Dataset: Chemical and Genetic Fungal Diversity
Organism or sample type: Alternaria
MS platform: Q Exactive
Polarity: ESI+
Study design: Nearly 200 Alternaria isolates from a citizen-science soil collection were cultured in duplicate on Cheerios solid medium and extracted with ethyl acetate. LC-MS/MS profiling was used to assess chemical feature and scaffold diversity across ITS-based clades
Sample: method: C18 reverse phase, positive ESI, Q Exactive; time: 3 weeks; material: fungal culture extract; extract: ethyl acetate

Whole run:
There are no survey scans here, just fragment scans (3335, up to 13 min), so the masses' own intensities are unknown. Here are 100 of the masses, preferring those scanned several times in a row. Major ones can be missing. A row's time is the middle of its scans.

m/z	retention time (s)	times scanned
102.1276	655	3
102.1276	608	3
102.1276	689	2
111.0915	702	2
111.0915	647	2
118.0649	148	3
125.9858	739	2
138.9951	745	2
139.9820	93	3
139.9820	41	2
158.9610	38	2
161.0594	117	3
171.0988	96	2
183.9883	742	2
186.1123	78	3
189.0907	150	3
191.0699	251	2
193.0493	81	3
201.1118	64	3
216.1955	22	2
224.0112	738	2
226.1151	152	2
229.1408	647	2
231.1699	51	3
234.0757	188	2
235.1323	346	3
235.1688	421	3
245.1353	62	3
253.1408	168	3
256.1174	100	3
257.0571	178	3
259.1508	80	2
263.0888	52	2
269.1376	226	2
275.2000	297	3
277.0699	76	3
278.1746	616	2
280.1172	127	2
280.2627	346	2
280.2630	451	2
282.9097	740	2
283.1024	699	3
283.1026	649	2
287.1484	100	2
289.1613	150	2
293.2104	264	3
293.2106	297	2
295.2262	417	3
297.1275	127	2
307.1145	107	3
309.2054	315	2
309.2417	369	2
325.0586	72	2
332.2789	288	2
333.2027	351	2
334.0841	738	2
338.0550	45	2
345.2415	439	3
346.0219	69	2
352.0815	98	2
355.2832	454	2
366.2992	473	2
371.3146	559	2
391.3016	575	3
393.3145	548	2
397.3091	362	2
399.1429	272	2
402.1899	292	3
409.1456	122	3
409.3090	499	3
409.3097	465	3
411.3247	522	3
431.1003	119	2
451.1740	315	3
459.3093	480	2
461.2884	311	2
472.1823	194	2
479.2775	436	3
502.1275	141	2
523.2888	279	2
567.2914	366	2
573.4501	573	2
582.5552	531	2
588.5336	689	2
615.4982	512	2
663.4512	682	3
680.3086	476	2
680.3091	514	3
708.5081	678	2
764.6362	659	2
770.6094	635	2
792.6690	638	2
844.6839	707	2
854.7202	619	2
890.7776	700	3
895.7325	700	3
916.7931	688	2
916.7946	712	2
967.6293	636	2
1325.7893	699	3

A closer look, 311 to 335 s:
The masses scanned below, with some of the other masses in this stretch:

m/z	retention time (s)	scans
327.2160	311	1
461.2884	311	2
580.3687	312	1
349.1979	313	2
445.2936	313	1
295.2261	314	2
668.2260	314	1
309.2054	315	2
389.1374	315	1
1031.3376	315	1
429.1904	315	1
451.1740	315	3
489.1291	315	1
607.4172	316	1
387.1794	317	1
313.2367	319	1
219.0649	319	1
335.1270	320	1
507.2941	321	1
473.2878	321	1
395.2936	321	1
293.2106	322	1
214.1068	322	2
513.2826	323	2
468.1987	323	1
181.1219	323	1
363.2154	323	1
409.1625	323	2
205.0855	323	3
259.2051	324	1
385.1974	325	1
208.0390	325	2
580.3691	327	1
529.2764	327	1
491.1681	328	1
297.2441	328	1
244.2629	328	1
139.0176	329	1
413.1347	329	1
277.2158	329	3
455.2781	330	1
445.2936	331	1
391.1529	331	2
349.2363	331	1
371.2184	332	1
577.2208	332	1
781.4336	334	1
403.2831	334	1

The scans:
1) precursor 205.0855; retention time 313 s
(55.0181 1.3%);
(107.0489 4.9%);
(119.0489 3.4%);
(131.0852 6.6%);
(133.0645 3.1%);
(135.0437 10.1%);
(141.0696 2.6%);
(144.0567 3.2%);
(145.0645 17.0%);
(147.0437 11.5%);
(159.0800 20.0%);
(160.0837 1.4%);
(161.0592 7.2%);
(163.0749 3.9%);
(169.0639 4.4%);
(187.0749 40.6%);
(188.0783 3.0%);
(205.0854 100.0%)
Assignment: Level 3: related to the [M+H-H2O]+ ion of 8-hydroxy-3-(4-oxopentyl)-3,4-dihydroisochromen-1-one, CC(=O)CCCC1Cc2cccc(O)c2C(=O)O1, with -C2H2 (-26.0157 Da). Ion formula C12H13O3+. The formula is firmer than the structure.
Peak assignments: 55.0181: C3H3O+ | 107.0489: C7H7O+ (loss of C5H6O2) | 119.0489: C8H7O+ (loss of C4H6O2) | 131.0852: C10H11+ (loss of C2H2O3) | 133.0645: C9H9O+ (loss of C3H4O2) | 135.0437: C8H7O2+ (loss of C4H6O) | 141.0696: C11H9+ (loss of CH2O2 + H2O) | 145.0645: C10H9O+ (loss of C2H4O2) | 147.0437: C9H7O2+ (loss of C3H6O) | 159.0800: C11H11O+ (loss of CH2O2) | 161.0592: C10H9O2+ (loss of C2H4O) | 163.0749: C10H11O2+ (loss of C2H2O) | 169.0639: C12H9O+ (loss of 2 H2O) | 187.0749: C12H11O2+ (loss of H2O) | 205.0854: precursor

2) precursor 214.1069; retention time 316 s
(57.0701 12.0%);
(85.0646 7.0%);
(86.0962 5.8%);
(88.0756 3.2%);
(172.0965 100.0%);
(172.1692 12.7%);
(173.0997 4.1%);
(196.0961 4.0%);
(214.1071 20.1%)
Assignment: Ion formula C10H16NO4+; adduct and structure open. Confidence 1.00.
Peak assignments: 57.0701: C4H9+ | 85.0646: C5H9O+ | 86.0962: C5H12N+ | 172.0965: C8H14NO3+ (loss of C2H2O) | 196.0961: C10H14NO3+ (loss of H2O) | 214.1071: precursor

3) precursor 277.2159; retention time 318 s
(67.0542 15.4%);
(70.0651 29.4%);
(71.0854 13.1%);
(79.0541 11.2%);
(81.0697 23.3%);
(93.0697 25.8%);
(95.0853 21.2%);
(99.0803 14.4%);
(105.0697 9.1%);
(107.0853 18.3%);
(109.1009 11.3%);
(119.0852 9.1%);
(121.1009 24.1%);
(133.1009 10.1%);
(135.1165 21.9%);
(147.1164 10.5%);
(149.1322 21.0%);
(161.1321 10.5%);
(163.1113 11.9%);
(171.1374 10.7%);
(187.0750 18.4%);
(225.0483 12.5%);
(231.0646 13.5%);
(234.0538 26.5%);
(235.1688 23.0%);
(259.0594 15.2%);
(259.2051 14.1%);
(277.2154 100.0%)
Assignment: Losses from the precursor: H2O to 259.2051, C3H6 to 235.1688. By mass alone: 171.1374 C10H19O2+, 163.1113 C11H15O+, 161.1321 C12H17+, 149.1322 C11H17+, 147.1164 C11H15+, 135.1165 C10H15+, 133.1009 C10H13+, 121.1009 C9H13+, 119.0852 C9H11+, 109.1009 C8H13+, 107.0853 C8H11+, 105.0697 C8H9+, 99.0803 C6H11O+, 95.0853 C7H11+, 93.0697 C7H9+, 81.0697 C6H9+, 79.0541 C6H7+, 71.0854 C5H11+, 70.0651 C4H8N+, 67.0542 C5H7+. No formula scored well. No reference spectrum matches.

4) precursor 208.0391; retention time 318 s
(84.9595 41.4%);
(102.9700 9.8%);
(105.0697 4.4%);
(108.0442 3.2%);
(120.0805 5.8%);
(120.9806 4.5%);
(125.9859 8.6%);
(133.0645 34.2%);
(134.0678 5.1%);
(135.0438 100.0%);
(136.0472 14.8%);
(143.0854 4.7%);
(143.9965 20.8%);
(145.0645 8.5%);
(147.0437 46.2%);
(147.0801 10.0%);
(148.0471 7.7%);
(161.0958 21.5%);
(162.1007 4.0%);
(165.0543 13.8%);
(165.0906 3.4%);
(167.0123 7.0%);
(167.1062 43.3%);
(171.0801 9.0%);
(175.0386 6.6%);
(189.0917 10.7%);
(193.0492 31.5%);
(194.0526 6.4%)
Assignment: Reads as calcium adduct ion (CaC7H10N3O2+). A better scan would help confirm this. Confidence 0.79.

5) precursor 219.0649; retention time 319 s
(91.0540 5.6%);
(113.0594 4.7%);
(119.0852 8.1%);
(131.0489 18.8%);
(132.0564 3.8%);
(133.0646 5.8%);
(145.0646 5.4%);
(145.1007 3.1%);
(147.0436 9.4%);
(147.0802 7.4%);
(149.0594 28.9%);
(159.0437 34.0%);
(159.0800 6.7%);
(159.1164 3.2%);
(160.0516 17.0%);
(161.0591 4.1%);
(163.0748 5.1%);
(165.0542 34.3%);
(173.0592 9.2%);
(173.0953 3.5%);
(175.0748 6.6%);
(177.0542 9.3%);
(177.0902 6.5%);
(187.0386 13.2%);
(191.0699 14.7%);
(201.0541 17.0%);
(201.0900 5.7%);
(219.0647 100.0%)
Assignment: Ion formula C12H11O4+; adduct and structure open. Confidence 0.99.
Peak assignments: 91.0540: C7H7+ | 119.0852: C9H11+ (loss of C3O4) | 131.0489: C9H7O+ (loss of C3H4O3) | 132.0564: C9H8O+• | 133.0646: C9H9O+ (loss of C3H2O3) | 145.0646: C10H9O+ (loss of C2H2O3) | 147.0436: C9H7O2+ (loss of C3H4O2) | 147.0802: C10H11O+ (loss of C2O3) | 149.0594: C9H9O2+ (loss of C3H2O2) | 159.0437: C10H7O2+ (loss of C2H4O2) | 160.0516: C10H8O2+• | 161.0591: C10H9O2+ (loss of C2H2O2) | 163.0748: C10H11O2+ (loss of C2O2) | 165.0542: C9H9O3+ (loss of C3H2O) | 173.0592: C11H9O2+ (loss of CH2O2) | 175.0748: C11H11O2+ (loss of CO2) | 177.0542: C10H9O3+ (loss of C2H2O) | 187.0386: C11H7O3+ (loss of CH4O) | 191.0699: C11H11O3+ (loss of CO) | 201.0541: C12H9O3+ (loss of H2O) | 219.0647: precursor

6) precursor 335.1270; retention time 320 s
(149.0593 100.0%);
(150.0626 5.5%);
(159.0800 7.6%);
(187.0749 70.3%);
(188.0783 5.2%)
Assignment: Ion formula C21H19O4+; adduct and structure open. Confidence 0.98.
Peak assignments: 149.0593: C9H9O2+ | 159.0800: C11H11O+ | 187.0749: C12H11O2+

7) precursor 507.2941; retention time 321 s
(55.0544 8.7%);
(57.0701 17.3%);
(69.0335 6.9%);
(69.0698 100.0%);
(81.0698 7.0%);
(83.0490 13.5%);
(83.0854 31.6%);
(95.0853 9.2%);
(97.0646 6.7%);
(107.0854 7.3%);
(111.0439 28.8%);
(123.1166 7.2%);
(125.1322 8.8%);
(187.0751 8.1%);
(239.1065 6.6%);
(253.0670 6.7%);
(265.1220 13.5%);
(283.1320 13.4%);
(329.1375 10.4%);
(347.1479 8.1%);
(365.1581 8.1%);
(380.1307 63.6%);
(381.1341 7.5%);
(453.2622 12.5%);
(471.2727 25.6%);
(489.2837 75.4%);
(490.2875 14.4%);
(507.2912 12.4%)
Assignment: Ion C28H43O8+, likely [M+H]+ of C28H42O8; structure open. Confidence 0.93.
Peak assignments: 55.0544: C4H7+ | 57.0701: C4H9+ | 69.0335: C4H5O+ | 69.0698: C5H9+ | 81.0698: C6H9+ | 83.0490: C5H7O+ | 83.0854: C6H11+ | 95.0853: C7H11+ | 97.0646: C6H9O+ | 107.0854: C8H11+ | 111.0439: C6H7O2+ | 123.1166: C9H15+ | 125.1322: C9H17+ | 187.0751: C12H11O2+ | 239.1065: C16H15O2+ | 265.1220: C18H17O2+ | 347.1479: C19H23O6+ | 365.1581: C19H25O7+ | 453.2622: C28H37O5+ (loss of 3 H2O) | 471.2727: C28H39O6+ (loss of 2 H2O) | 489.2837: C28H41O7+ (loss of H2O) | 507.2912: precursor

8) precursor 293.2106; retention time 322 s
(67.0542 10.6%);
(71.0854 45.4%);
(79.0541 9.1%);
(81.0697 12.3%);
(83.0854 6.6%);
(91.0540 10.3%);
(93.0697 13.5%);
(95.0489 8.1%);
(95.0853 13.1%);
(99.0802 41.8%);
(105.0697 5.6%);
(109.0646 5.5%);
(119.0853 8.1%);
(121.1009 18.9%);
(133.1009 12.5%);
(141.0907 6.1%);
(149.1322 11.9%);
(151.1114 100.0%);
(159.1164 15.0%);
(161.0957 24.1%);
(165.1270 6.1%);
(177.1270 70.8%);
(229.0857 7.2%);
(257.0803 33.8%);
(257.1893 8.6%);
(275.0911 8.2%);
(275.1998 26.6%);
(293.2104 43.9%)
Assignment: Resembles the [M+H]+ spectrum of FA 18:3;O (m/z 295.2268); the precursor differs by -H2. Ion C18H29O3+, neutral C18H28O3. The link is tentative.
Peak assignments: 67.0542: C5H7+ | 71.0854: C5H11+ | 79.0541: C6H7+ | 81.0697: C6H9+ | 83.0854: C6H11+ | 91.0540: C7H7+ | 93.0697: C7H9+ | 95.0489: C6H7O+ | 95.0853: C7H11+ | 99.0802: C6H11O+ | 105.0697: C8H9+ | 109.0646: C7H9O+ | 119.0853: C9H11+ | 121.1009: C9H13+ | 133.1009: C10H13+ | 141.0907: C8H13O2+ | 149.1322: C11H17+ | 151.1114: C10H15O+ | 159.1164: C12H15+ | 161.0957: C11H13O+ | 177.1270: C12H17O+ | 275.1998: C18H27O2+ (loss of H2O) | 293.2104: precursor

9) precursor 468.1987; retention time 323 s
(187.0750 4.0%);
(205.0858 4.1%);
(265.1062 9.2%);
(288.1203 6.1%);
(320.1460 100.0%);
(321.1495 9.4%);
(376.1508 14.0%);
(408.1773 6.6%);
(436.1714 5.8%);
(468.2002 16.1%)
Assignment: Ion formula probably C24H31NNaO7+. Another ion of the same compound would help confirm this. Confidence 0.56.
Peak assignments: 187.0750: C12H11O2+ | 205.0858: C12H13O3+ | 265.1062: C14H17O5+ | 288.1203: C14H19NNaO4+ | 320.1460: C15H23NNaO5+ | 376.1508: C21H23NNaO4+ (loss of C3H8O3) | 408.1773: C22H27NNaO5+ (loss of C2H4O2) | 436.1714: C23H27NNaO6+ (loss of CH4O) | 468.2002: precursor

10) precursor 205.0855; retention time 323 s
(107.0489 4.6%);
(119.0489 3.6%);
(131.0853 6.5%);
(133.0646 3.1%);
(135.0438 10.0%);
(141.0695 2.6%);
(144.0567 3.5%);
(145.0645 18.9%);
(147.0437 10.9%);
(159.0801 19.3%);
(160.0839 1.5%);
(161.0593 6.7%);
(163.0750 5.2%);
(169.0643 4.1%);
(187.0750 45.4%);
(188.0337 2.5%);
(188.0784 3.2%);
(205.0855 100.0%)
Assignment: Level 3: related to the [M+H-H2O]+ ion of 8-hydroxy-3-(4-oxopentyl)-3,4-dihydroisochromen-1-one, CC(=O)CCCC1Cc2cccc(O)c2C(=O)O1, with -C2H2 (-26.0157 Da). That gives C12H13O3+. The link is tentative.
Peak assignments: 107.0489: C7H7O+ (loss of C5H6O2) | 119.0489: C8H7O+ (loss of C4H6O2) | 131.0853: C10H11+ (loss of C2H2O3) | 133.0646: C9H9O+ (loss of C3H4O2) | 135.0438: C8H7O2+ (loss of C4H6O) | 141.0695: C11H9+ (loss of CH2O2 + H2O) | 145.0645: C10H9O+ (loss of C2H4O2) | 147.0437: C9H7O2+ (loss of C3H6O) | 159.0801: C11H11O+ (loss of CH2O2) | 161.0593: C10H9O2+ (loss of C2H4O) | 163.0750: C10H11O2+ (loss of C2H2O) | 169.0643: C12H9O+ (loss of 2 H2O) | 187.0750: C12H11O2+ (loss of H2O) | 205.0855: precursor

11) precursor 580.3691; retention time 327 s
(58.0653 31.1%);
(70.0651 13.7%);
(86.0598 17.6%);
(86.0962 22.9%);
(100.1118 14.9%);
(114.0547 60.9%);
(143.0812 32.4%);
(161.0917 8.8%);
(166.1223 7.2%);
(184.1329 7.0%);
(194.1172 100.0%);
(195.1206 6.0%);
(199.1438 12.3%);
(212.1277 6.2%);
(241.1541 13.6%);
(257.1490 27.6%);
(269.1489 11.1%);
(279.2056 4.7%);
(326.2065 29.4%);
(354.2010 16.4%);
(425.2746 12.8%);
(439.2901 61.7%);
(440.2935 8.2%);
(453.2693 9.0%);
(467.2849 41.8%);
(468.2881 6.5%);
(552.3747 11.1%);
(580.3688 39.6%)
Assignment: [M+H]+ of C29H49N5O7; a weak lead is CCC(C)C1NC(=O)C2CCCN2C(=O)C(C(C)C)OC(=O)CCNC(=O)C(C)N(C)C(=O)C(C(C)C)N(C)C1=O or something close to it. Confidence 0.51. Likely class: Peptidomimetics.
Peak assignments: 58.0653: C3H8N+ | 70.0651: C4H8N+ | 86.0598: C4H8NO+ | 86.0962: C5H12N+ | 100.1118: C6H14N+ | 114.0547: C5H8NO2+ | 143.0812: C6H11N2O2+ | 161.0917: C6H13N2O3+ | 166.1223: C10H16NO+ | 184.1329: C10H18NO2+ | 194.1172: C11H16NO2+ | 199.1438: C10H19N2O2+ | 212.1277: C11H18NO3+ | 241.1541: C12H21N2O3+ | 257.1490: C12H21N2O4+ | 269.1489: C13H21N2O4+ | 279.2056: C16H27N2O2+ | 326.2065: C16H28N3O4+ | 354.2010: C17H28N3O5+ | 425.2746: C21H37N4O5+ | 439.2901: C22H39N4O5+ | 453.2693: C22H37N4O6+ | 467.2849: C23H39N4O6+ | 552.3747: C28H50N5O6+ (loss of CO) | 580.3688: precursor

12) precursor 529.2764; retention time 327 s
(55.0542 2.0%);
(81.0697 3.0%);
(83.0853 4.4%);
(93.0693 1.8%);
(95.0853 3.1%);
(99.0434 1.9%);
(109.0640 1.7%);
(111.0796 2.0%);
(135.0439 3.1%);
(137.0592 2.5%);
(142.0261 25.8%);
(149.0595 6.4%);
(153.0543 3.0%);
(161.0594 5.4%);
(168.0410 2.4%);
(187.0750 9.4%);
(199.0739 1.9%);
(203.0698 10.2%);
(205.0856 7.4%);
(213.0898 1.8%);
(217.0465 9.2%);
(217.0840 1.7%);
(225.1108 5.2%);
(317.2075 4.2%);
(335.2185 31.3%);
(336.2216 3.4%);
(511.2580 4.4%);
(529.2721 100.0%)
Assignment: By mass alone: 153.0543 C8H9O3+, 99.0434 C5H7O2+, 95.0853 C7H11+, 93.0693 C7H9+, 83.0853 C6H11+, 81.0697 C6H9+, 55.0542 C4H7+. Ranked ion formulas (unconfirmed): C28H42NaO8+ 0.20. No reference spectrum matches.

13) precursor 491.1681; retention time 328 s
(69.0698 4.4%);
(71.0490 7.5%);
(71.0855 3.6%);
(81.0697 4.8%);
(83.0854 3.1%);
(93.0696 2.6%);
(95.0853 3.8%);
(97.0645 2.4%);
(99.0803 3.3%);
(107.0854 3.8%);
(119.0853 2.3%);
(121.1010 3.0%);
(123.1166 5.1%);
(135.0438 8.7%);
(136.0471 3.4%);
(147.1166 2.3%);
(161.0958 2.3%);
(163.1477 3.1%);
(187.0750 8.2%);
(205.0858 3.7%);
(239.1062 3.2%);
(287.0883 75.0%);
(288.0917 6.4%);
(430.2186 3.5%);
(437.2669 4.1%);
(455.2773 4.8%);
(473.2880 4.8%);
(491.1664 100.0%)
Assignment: By mass alone: 123.1166 C9H15+, 107.0854 C8H11+, 95.0853 C7H11+, 81.0697 C6H9+, 71.0490 C4H7O+, 69.0698 C5H9+. No formula scored well. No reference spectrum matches.

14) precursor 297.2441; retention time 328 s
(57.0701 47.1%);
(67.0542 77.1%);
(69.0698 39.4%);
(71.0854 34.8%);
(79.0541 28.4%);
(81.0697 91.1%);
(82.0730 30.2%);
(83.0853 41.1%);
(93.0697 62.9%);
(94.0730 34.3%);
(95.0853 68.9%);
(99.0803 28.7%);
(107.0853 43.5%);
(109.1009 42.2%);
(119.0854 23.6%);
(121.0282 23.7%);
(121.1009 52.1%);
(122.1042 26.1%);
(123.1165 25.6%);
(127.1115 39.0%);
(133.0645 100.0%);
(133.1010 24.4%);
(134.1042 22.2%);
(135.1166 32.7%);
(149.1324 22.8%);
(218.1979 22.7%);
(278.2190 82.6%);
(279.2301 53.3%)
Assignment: By mass alone: 149.1324 C11H17+, 135.1166 C10H15+, 127.1115 C8H15O+, 123.1165 C9H15+, 121.1009 C9H13+, 109.1009 C8H13+, 107.0853 C8H11+, 99.0803 C6H11O+, 95.0853 C7H11+, 93.0697 C7H9+, 83.0853 C6H11+, 81.0697 C6H9+, 79.0541 C6H7+, 71.0854 C5H11+, 69.0698 C5H9+, 67.0542 C5H7+, 57.0701 C4H9+. No formula scored well. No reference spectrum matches.

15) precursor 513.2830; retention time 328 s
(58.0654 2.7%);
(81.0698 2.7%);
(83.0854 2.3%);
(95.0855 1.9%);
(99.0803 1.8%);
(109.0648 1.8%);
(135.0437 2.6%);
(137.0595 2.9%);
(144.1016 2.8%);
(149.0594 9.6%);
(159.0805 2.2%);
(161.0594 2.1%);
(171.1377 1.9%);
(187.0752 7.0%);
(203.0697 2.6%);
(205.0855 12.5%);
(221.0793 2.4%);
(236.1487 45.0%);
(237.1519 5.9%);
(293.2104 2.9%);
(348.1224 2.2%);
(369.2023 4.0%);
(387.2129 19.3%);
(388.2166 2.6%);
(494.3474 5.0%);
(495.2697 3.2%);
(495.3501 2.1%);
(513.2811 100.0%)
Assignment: Ion formula probably C28H42NaO7+. A better scan would help confirm this.

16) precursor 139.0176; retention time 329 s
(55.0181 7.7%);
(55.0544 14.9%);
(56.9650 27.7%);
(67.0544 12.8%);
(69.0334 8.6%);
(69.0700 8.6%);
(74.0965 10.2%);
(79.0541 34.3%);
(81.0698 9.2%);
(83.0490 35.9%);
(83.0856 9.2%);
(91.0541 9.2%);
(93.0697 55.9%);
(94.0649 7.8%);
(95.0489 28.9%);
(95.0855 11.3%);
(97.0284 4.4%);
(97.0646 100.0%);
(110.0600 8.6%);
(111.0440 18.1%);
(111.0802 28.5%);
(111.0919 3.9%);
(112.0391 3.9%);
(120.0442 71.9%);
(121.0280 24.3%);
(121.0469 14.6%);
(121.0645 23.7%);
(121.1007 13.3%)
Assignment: Reads as calcium adduct ion (CaC4H7N2O+). A better scan would help confirm this. Confidence 0.77.

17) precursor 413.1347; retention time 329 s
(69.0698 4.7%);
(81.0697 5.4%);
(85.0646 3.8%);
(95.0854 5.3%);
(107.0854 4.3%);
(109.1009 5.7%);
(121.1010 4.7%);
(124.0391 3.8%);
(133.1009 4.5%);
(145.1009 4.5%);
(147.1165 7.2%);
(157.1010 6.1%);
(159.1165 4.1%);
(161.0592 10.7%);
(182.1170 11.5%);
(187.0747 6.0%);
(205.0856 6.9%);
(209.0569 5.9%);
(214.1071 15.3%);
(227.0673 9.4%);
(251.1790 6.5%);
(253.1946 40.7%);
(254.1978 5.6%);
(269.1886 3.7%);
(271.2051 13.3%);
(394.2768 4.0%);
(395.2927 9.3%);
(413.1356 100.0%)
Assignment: By mass alone: 159.1165 C12H15+, 157.1010 C12H13+, 147.1165 C11H15+, 145.1009 C11H13+, 133.1009 C10H13+, 124.0391 C6H6NO2+, 121.1010 C9H13+, 109.1009 C8H13+, 107.0854 C8H11+, 95.0854 C7H11+, 85.0646 C5H9O+, 81.0697 C6H9+, 69.0698 C5H9+. No formula scored well. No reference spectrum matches.

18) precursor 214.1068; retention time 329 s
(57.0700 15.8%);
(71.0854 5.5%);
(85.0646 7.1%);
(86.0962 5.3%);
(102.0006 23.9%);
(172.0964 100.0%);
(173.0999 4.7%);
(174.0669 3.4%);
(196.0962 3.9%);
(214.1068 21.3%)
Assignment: Ion formula C10H16NO4+; adduct and structure open. Confidence 1.00.
Peak assignments: 57.0700: C4H9+ | 71.0854: C5H11+ | 85.0646: C5H9O+ | 86.0962: C5H12N+ | 172.0964: C8H14NO3+ (loss of C2H2O) | 214.1068: precursor

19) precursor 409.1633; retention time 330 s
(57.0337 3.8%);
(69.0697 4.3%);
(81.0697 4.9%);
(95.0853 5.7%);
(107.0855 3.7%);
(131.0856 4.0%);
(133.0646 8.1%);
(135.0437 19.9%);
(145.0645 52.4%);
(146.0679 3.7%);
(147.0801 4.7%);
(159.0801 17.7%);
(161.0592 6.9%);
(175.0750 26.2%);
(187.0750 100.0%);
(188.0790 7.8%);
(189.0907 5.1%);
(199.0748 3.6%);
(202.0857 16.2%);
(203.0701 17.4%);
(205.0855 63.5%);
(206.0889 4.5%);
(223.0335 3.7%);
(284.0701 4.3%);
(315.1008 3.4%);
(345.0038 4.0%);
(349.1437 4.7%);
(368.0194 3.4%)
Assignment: Ion formula C24H25O6+; adduct and structure open. Confidence 0.93.
Peak assignments: 69.0697: C5H9+ | 81.0697: C6H9+ | 95.0853: C7H11+ | 133.0646: C9H9O+ | 135.0437: C8H7O2+ | 145.0645: C10H9O+ | 147.0801: C10H11O+ | 159.0801: C11H11O+ | 161.0592: C10H9O2+ | 175.0750: C11H11O2+ | 187.0750: C12H11O2+ | 189.0907: C12H13O2+ | 203.0701: C12H11O3+ | 205.0855: C12H13O3+ | 349.1437: C22H21O4+ (loss of C2H4O2)

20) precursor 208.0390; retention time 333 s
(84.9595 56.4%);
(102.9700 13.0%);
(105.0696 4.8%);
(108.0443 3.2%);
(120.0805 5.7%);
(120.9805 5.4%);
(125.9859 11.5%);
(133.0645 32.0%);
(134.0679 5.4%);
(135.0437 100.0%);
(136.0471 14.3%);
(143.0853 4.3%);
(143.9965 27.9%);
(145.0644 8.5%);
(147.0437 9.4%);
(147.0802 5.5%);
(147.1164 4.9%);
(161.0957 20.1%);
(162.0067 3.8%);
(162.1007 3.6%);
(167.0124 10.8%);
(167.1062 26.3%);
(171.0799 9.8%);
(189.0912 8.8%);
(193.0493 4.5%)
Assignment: Reads as calcium adduct ion (CaC7H10N3O2+). A better scan would help confirm this. Confidence 0.79.

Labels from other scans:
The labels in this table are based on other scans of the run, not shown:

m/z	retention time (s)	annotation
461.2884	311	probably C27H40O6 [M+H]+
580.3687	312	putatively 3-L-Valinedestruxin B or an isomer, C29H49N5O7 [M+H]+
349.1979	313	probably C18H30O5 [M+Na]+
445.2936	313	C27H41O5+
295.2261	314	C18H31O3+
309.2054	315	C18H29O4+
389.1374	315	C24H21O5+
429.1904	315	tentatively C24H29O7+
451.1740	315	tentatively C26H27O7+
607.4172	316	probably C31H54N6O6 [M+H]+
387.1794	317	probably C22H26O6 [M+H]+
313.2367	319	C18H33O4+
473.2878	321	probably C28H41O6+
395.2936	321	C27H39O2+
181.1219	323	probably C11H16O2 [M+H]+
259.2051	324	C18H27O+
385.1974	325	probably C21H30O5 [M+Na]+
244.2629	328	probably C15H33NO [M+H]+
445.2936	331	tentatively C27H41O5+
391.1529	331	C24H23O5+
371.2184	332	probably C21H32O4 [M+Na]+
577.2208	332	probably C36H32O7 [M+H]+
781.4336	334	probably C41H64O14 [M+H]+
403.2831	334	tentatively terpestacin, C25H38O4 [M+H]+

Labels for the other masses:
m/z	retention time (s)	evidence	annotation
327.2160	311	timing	probably [M+H]+ of the molecule that gives 349.1979 (C18H30O5)
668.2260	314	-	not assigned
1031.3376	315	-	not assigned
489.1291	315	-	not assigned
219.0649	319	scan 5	C12H11O4+
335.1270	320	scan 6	C21H19O4+
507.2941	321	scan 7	probably C28H42O8 [M+H]+
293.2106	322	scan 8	probably C18H28O3 [M+H]+
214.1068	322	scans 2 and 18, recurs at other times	C10H16NO4+ (perhaps background, or a peak's tail)
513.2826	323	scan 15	tentatively C28H42NaO7+
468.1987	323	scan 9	tentatively C24H31NNaO7+
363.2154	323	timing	probably [M+H]+ of the molecule that gives 385.1974 (C21H30O5)
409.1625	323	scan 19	C24H25O6+
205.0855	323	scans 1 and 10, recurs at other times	C12H13O3+ (perhaps background, or a peak's tail)
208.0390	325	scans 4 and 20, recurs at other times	probably a calcium adduct ion (perhaps background, or a peak's tail)
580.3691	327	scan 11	tentatively CCC(C)C1NC(=O)C2CCCN2C(=O)C(C(C)C)OC(=O)CCNC(=O)C(C)N(C)C(=O)C(C(C)C)N(C)C1=O or an isomer, C29H49N5O7 [M+H]+
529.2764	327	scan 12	not assigned
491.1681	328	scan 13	not assigned
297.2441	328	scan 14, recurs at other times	not assigned (perhaps background, or a peak's tail)
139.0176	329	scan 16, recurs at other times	probably a calcium adduct ion (perhaps background, or a peak's tail)
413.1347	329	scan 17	not assigned
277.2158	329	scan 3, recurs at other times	not assigned (perhaps background, or a peak's tail)
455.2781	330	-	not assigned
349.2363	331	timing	probably [M+H]+ of the molecule that gives 371.2184 (C21H32O4)

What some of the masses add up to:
- At 313 s, 2 masses probably come from one molecule, C18H30O5: 349.1979 [M+Na]+ and 327.2160 [M+H]+.
- At 325 s, 2 masses probably come from one molecule, C21H30O5: 385.1974 [M+Na]+ and 363.2154 [M+H]+.
- At 332 s, 2 masses probably come from one molecule, C21H32O4: 371.2184 [M+Na]+ and 349.2363 [M+H]+.